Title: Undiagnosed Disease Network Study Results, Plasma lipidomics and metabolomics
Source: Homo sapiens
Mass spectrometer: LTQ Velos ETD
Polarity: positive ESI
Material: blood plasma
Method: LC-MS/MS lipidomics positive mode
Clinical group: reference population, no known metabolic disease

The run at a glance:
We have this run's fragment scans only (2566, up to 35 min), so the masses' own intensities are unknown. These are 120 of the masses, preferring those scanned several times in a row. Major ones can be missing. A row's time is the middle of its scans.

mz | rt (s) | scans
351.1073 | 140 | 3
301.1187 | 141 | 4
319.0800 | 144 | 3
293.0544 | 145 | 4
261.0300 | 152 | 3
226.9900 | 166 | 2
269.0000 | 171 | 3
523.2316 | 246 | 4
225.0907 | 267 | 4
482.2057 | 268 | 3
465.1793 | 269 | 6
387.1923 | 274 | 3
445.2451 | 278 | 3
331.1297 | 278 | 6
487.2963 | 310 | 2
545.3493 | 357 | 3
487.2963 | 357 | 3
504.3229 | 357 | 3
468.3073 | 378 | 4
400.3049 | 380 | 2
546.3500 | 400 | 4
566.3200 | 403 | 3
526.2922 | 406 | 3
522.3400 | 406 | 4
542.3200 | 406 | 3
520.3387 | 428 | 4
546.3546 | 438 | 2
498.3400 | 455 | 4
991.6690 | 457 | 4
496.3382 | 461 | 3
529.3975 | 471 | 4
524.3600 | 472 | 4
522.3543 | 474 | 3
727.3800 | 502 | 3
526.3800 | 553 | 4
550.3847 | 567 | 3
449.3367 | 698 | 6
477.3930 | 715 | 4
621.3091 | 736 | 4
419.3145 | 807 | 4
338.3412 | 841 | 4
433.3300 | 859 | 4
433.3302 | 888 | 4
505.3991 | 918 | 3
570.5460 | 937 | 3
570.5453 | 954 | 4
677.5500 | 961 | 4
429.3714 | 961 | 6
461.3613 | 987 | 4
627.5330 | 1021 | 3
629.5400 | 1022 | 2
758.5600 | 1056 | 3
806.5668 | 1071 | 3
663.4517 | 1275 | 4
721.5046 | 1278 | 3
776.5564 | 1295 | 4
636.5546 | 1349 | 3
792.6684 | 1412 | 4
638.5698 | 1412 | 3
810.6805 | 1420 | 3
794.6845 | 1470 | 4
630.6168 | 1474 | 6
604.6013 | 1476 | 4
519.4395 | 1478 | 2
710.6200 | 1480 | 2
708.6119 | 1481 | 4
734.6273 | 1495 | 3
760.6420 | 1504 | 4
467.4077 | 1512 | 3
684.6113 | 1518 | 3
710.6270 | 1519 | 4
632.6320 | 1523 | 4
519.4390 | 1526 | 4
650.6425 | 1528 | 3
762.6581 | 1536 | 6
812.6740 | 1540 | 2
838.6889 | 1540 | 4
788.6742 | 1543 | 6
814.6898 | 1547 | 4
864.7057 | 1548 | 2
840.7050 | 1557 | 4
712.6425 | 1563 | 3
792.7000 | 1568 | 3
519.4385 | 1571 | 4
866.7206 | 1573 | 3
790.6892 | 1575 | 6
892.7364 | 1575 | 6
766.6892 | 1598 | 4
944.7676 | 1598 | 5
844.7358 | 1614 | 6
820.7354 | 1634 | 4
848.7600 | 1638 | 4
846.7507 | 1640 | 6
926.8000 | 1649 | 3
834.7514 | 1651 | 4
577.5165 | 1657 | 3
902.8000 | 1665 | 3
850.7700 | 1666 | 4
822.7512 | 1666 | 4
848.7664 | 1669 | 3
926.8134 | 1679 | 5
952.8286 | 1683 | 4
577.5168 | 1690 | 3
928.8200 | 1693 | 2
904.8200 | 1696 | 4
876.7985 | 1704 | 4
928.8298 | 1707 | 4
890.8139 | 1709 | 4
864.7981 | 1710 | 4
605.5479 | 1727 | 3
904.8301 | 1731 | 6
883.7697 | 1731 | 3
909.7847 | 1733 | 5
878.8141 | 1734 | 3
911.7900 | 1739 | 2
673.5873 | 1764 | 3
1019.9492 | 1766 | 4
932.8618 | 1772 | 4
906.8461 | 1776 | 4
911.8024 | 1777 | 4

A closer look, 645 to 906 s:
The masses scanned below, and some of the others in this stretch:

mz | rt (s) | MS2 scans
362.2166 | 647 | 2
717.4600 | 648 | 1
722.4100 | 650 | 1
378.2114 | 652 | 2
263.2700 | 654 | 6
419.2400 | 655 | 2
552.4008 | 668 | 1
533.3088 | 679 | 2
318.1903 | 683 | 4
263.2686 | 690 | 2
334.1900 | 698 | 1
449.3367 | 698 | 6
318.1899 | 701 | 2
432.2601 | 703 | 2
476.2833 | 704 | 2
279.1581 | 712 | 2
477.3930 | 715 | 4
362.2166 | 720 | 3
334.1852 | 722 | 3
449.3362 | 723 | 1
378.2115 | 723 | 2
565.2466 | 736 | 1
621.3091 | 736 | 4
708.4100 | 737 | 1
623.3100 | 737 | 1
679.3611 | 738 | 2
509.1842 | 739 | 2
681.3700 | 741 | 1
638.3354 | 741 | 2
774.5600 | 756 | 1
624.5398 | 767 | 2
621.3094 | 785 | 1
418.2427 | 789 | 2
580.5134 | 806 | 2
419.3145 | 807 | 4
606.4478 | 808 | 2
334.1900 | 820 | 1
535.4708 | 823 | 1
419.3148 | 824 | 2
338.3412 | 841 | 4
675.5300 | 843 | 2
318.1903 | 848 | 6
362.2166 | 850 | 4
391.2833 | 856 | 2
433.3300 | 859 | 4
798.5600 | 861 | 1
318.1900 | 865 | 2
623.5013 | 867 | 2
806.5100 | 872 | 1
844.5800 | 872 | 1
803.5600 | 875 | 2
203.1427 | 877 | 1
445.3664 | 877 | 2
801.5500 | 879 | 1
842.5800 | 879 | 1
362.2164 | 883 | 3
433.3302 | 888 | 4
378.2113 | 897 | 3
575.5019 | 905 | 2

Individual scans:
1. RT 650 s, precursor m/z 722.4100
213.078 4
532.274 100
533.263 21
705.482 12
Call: Ion formula probably C42H57N3NaO6+. A better scan would help confirm this.

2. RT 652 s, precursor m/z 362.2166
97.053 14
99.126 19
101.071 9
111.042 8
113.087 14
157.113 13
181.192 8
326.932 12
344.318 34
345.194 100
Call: Ion formula probably C17H32NO7+. A better scan would help confirm this.

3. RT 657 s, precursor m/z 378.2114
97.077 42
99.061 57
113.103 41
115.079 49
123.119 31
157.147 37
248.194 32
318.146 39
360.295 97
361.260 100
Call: No formula scored well. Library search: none.

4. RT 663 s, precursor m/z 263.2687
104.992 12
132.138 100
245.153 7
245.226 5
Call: Ion formula probably C14H35N2O2+.
Peaks:
132.138: C7H18NO+ loss of C7H17NO

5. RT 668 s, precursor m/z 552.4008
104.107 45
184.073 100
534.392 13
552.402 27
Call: [M+H]+ of LPC 20:0, C28H58NO7P (rule-based lipid annotation).
Peaks:
552.402: C28H59NO7P+ (precursor)
534.392: C28H57NO6P+ loss of H2O
184.073: C5H15NO4P+
104.107: C5H14NO+

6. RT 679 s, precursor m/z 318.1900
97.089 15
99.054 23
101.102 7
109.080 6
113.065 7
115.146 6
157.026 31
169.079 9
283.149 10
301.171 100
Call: Composition C15H28NO6+; not identified further. A better scan would help confirm this. Some main peaks are unassigned, so the spectrum may be mixed.

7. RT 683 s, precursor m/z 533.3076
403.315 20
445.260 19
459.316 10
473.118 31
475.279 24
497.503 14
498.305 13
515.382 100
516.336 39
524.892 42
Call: Ion formula probably C30H45O8+. A better scan would help confirm this.

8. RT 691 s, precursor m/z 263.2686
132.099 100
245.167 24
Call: Ion formula probably C14H35N2O2+. A better scan would help confirm this. Some main peaks are unassigned, so the spectrum may be mixed.

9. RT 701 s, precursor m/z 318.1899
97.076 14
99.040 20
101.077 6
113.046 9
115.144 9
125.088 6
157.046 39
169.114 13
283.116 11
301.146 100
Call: Composition C15H28NO6+; not identified further. A better scan would help confirm this. Some main peaks are unassigned, so the spectrum may be mixed.

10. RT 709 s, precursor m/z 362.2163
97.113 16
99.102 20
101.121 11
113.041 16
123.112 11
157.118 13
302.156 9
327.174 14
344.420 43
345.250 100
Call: Composition C17H32NO7+; not identified further. A better scan would help confirm this.

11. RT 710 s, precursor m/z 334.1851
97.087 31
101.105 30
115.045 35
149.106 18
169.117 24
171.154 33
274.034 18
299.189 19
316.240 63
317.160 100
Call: Mass differences fit NH3 to 317.160. No formula scored well. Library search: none.

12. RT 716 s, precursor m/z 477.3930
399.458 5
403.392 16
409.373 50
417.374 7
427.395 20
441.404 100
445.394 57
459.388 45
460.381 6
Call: Ion formula probably C30H53O4+. Some main peaks are unassigned, so the spectrum may be mixed.

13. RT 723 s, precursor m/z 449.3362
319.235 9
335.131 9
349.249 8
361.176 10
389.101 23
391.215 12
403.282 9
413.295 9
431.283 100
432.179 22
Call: Ion formula probably C26H45N2O4+. A better scan would help confirm this. Some main peaks are unassigned, so the spectrum may be mixed.

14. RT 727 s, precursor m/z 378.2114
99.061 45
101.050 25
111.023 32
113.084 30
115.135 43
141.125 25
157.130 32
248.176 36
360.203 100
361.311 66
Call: No formula scored well. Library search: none.

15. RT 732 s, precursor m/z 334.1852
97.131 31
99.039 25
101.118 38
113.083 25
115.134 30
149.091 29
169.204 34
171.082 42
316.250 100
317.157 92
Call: Composition C15H28NO7+; not identified further. A better scan would help confirm this.

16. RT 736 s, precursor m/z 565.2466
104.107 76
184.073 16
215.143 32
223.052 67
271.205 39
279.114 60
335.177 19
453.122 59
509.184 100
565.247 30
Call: Ion formula probably C29H43O7P2+.
Peaks:
565.247: C29H43O7P2+ (precursor)
509.184: C25H35O7P2+ loss of C4H8
453.122: C21H27O7P2+ loss of C8H16
335.177: C19H28O3P+
279.114: C15H20O3P+
271.205: C19H27O+
223.052: C11H12O3P+
215.143: C15H19O+

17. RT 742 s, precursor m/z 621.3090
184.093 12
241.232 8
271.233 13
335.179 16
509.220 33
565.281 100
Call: C33H51O7P2+; most likely C33H50O7P2 as [M+H]+. No structure assigned. Likely class: Benzene and substituted derivatives. A better scan would help confirm this.
Structure candidates for C33H50O7P2 [M+H]+, most likely first:
CC(C)(C)c1ccc(OP2OCC3(CO2)COP(=O)(Oc2ccc(C(C)(C)C)cc2C(C)(C)C)OC3)c(C(C)(C)C)c1 29%
CC(C)(C)c1ccc(OP2(=O)OCC3(CO2)COP(=O)(c2ccc(C(C)(C)C)cc2C(C)(C)C)OC3)c(C(C)(C)C)c1 (in silico) 3%
other 68%
Peaks:
565.281: C30H47O6P2+ loss of C3H4O
509.220: C26H39O6P2+ loss of C7H12O
335.179: C26H23+

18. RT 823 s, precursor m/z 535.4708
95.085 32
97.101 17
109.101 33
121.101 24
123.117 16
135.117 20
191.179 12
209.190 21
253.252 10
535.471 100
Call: Composition C34H63O4+; not identified further. Likely class: Glycerolipids.
Peaks:
535.471: C34H63O4+ (precursor)
253.252: C17H33O+
209.190: C14H25O+
191.179: C14H23+
135.117: C10H15+
123.117: C9H15+
121.101: C9H13+
109.101: C8H13+
97.101: C7H13+
95.085: C7H11+

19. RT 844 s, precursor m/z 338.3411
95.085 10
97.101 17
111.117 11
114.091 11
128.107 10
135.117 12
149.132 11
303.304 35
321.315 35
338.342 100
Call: [M+H]+ of FA 22:1 amide, C22H43NO; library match, given at the level the spectrum supports. Class: fatty acid amide.
Peaks:
338.342: C22H44NO+ (precursor)
321.315: C22H41O+ loss of NH3
303.304: C22H39+ loss of H2O + NH3
149.132: C11H17+
135.117: C10H15+
128.107: C7H14NO+
114.091: C6H12NO+
111.117: C8H15+
97.101: C7H13+

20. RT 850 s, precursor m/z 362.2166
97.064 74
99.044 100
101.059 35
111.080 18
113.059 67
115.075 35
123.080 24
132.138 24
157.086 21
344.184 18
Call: Composition C17H32NO7+; not identified further.
Peaks:
157.086: C8H13O3+
123.080: C8H11O+
115.075: C6H11O2+
113.059: C6H9O2+
111.080: C7H11O+
101.059: C5H9O2+
99.044: C5H7O2+
97.064: C6H9O+

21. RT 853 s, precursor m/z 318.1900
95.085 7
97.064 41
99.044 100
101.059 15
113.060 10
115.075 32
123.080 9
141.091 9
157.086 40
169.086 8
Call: Composition C15H28NO6+; not identified further.
Peaks:
169.086: C9H13O3+ loss of C6H15NO3
157.086: C8H13O3+ loss of C7H15NO3
141.091: C8H13O2+ loss of C7H15NO4
123.080: C8H11O+ loss of C7H17NO5
115.075: C6H11O2+
113.060: C6H9O2+
101.059: C5H9O2+
99.044: C5H7O2+
97.064: C6H9O+
95.085: C7H11+

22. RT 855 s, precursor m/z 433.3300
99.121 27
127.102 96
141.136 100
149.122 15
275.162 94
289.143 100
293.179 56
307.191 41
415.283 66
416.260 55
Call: Ion formula probably C27H45O4+. Some main peaks are unassigned, so the spectrum may be mixed.

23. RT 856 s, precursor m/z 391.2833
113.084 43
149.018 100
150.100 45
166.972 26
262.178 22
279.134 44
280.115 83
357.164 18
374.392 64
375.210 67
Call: No formula scored well. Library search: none.

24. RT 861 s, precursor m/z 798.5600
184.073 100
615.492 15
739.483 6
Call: A weak lead: PC 36:4;O, C44H80NO9P, [M+H]+. A better scan would help confirm this.
Peaks:
184.073: C5H15NO4P+

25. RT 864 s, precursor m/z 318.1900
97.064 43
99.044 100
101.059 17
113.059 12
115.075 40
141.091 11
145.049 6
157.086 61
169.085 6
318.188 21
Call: Composition C15H28NO6+; not identified further.
Peaks:
318.188: C15H28NO6+ (precursor)
169.085: C9H13O3+ loss of C6H15NO3
157.086: C8H13O3+ loss of C7H15NO3
145.049: C6H9O4+ loss of C9H19NO2
141.091: C8H13O2+ loss of C7H15NO4
115.075: C6H11O2+
113.059: C6H9O2+
101.059: C5H9O2+
99.044: C5H7O2+
97.064: C6H9O+

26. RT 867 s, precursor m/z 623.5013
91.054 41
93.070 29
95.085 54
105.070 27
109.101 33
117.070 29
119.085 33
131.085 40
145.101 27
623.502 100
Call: C41H67O4+; most likely C41H68O5 as [M+H-H2O]+. No structure assigned. Likely class: Glycerolipids.
Peaks:
623.502: C41H67O4+ (precursor)
145.101: C11H13+
131.085: C10H11+
119.085: C9H11+
117.070: C9H9+
109.101: C8H13+
105.070: C8H9+
95.085: C7H11+
93.070: C7H9+
91.054: C7H7+

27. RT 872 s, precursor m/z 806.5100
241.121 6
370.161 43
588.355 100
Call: Ion formula probably C46H74NNaO7P+. This ion alone may not settle the call.
Peaks:
588.355: C35H52NNaO3P+
241.121: C16H17O2+

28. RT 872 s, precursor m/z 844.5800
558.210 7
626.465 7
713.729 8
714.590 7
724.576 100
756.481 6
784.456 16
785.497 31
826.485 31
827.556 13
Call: Ion formula probably C49H83NO8P+. A better scan would help confirm this.

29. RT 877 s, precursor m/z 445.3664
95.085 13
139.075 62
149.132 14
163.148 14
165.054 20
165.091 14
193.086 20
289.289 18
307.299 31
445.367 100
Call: Composition C29H49O3+; not identified further.
Peaks:
445.367: C29H49O3+ (precursor)
307.299: C21H39O+ loss of C8H10O2
289.289: C21H37+ loss of C8H12O3
193.086: C11H13O3+
165.091: C10H13O2+
165.054: C9H9O3+
163.148: C12H19+
149.132: C11H17+
139.075: C8H11O2+
95.085: C7H11+

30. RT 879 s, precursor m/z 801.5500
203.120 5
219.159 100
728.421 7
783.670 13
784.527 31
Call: [M+NH4]+ of C48H69N3O6; a weak lead is Irganox 3114, CC(C)(C)c1cc(Cn2c(=O)n(Cc3cc(C(C)(C)C)c(O)c(C(C)(C)C)c3)c(=O)n(Cc3cc(C(C)(C)C)c(O)c(C(C)(C)C)c3)c2=O)cc(C(C)(C)C)c1O or something close to it. A better scan would help confirm this.
Structure candidates for C48H69N3O6 [M+NH4]+, most likely first:
Irganox 3114, CC(C)(C)c1cc(Cn2c(=O)n(Cc3cc(C(C)(C)C)c(O)c(C(C)(C)C)c3)c(=O)n(Cc3cc(C(C)(C)C)c(O)c(C(C)(C)C)c3)c2=O)cc(C(C)(C)C)c1O 28%
other 72%
Peaks:
784.527: C48H70N3O6+ loss of NH3
219.159: C11H23O4+

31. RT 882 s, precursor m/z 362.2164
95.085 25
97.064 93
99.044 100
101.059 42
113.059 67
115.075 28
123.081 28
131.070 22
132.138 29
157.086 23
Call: Composition C17H32NO7+; not identified further.
Peaks:
157.086: C8H13O3+
131.070: C6H11O3+
123.081: C8H11O+
115.075: C6H11O2+
113.059: C6H9O2+
101.059: C5H9O2+
99.044: C5H7O2+
97.064: C6H9O+
95.085: C7H11+

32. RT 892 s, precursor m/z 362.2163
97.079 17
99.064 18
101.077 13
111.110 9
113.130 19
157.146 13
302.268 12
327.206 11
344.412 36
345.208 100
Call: Composition C17H32NO7+; not identified further. A better scan would help confirm this.

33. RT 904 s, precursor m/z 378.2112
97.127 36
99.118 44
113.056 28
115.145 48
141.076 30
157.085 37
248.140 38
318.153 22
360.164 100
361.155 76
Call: Small ions: 141.076 C5H9N4O+. No formula scored well. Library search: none.

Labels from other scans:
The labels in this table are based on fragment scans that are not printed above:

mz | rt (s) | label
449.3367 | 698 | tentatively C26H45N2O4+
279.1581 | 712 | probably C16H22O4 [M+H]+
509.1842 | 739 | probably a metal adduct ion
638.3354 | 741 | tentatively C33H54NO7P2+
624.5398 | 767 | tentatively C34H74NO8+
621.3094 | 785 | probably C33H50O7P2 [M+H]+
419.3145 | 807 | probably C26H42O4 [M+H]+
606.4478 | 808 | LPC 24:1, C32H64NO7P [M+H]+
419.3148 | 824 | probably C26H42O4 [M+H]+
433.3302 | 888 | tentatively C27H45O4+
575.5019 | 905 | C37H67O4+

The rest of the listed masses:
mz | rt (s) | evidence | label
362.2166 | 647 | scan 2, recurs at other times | tentatively C17H32NO7+ (perhaps background, or a peak's tail)
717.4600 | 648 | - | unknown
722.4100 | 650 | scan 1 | tentatively C42H57N3NaO6+
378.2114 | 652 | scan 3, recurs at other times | unknown (perhaps background, or a peak's tail)
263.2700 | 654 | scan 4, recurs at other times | tentatively C14H35N2O2+ (perhaps background, or a peak's tail)
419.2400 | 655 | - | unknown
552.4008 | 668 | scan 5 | LPC 20:0, C28H58NO7P [M+H]+
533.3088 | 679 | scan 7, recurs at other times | tentatively C30H45O8+ (perhaps background, or a peak's tail)
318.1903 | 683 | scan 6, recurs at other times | probably C15H28NO6+ (the spectrum may be mixed) (perhaps background, or a peak's tail)
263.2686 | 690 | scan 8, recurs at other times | tentatively C14H35N2O2+ (the spectrum may be mixed) (perhaps background, or a peak's tail)
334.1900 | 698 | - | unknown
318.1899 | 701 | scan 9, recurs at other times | probably C15H28NO6+ (the spectrum may be mixed) (perhaps background, or a peak's tail)
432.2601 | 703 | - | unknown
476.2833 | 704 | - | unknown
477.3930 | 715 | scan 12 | tentatively C30H53O4+ (the spectrum may be mixed)
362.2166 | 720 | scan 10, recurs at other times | probably C17H32NO7+ (perhaps background, or a peak's tail)
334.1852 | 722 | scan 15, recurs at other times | probably C15H28NO7+ (perhaps background, or a peak's tail)
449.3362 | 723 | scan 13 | tentatively C26H45N2O4+ (the spectrum may be mixed)
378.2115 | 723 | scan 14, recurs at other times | unknown (perhaps background, or a peak's tail)
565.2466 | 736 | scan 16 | tentatively C29H43O7P2+
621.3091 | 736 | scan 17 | probably C33H50O7P2 [M+H]+
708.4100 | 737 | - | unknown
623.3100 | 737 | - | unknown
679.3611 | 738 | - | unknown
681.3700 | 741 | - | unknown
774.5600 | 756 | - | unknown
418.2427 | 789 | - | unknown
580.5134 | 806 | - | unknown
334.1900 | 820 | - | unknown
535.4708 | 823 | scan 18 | C34H63O4+
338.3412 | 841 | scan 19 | putatively FA 22:1 amide, C22H43NO [M+H]+, usually a lab contaminant
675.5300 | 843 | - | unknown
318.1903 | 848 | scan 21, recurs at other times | C15H28NO6+ (perhaps background, or a peak's tail)
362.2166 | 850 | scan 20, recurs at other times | C17H32NO7+ (perhaps background, or a peak's tail)
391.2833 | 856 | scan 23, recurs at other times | unknown (perhaps background, or a peak's tail)
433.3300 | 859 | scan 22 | tentatively C27H45O4+ (the spectrum may be mixed)
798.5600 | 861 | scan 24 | tentatively PC 36:4;O, C44H80NO9P [M+H]+
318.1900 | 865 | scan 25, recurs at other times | C15H28NO6+ (perhaps background, or a peak's tail)
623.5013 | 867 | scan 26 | probably C41H68O5 [M+H-H2O]+
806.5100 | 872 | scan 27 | tentatively C46H74NNaO7P+
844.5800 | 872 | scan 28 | tentatively C49H83NO8P+
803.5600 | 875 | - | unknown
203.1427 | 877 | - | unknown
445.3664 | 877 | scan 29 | C29H49O3+
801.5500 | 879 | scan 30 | tentatively Irganox 3114 or an isomer, C48H69N3O6 [M+NH4]+, usually a lab contaminant
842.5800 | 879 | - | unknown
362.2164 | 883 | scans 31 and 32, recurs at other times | C17H32NO7+ (perhaps background, or a peak's tail)
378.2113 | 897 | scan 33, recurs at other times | unknown (perhaps background, or a peak's tail)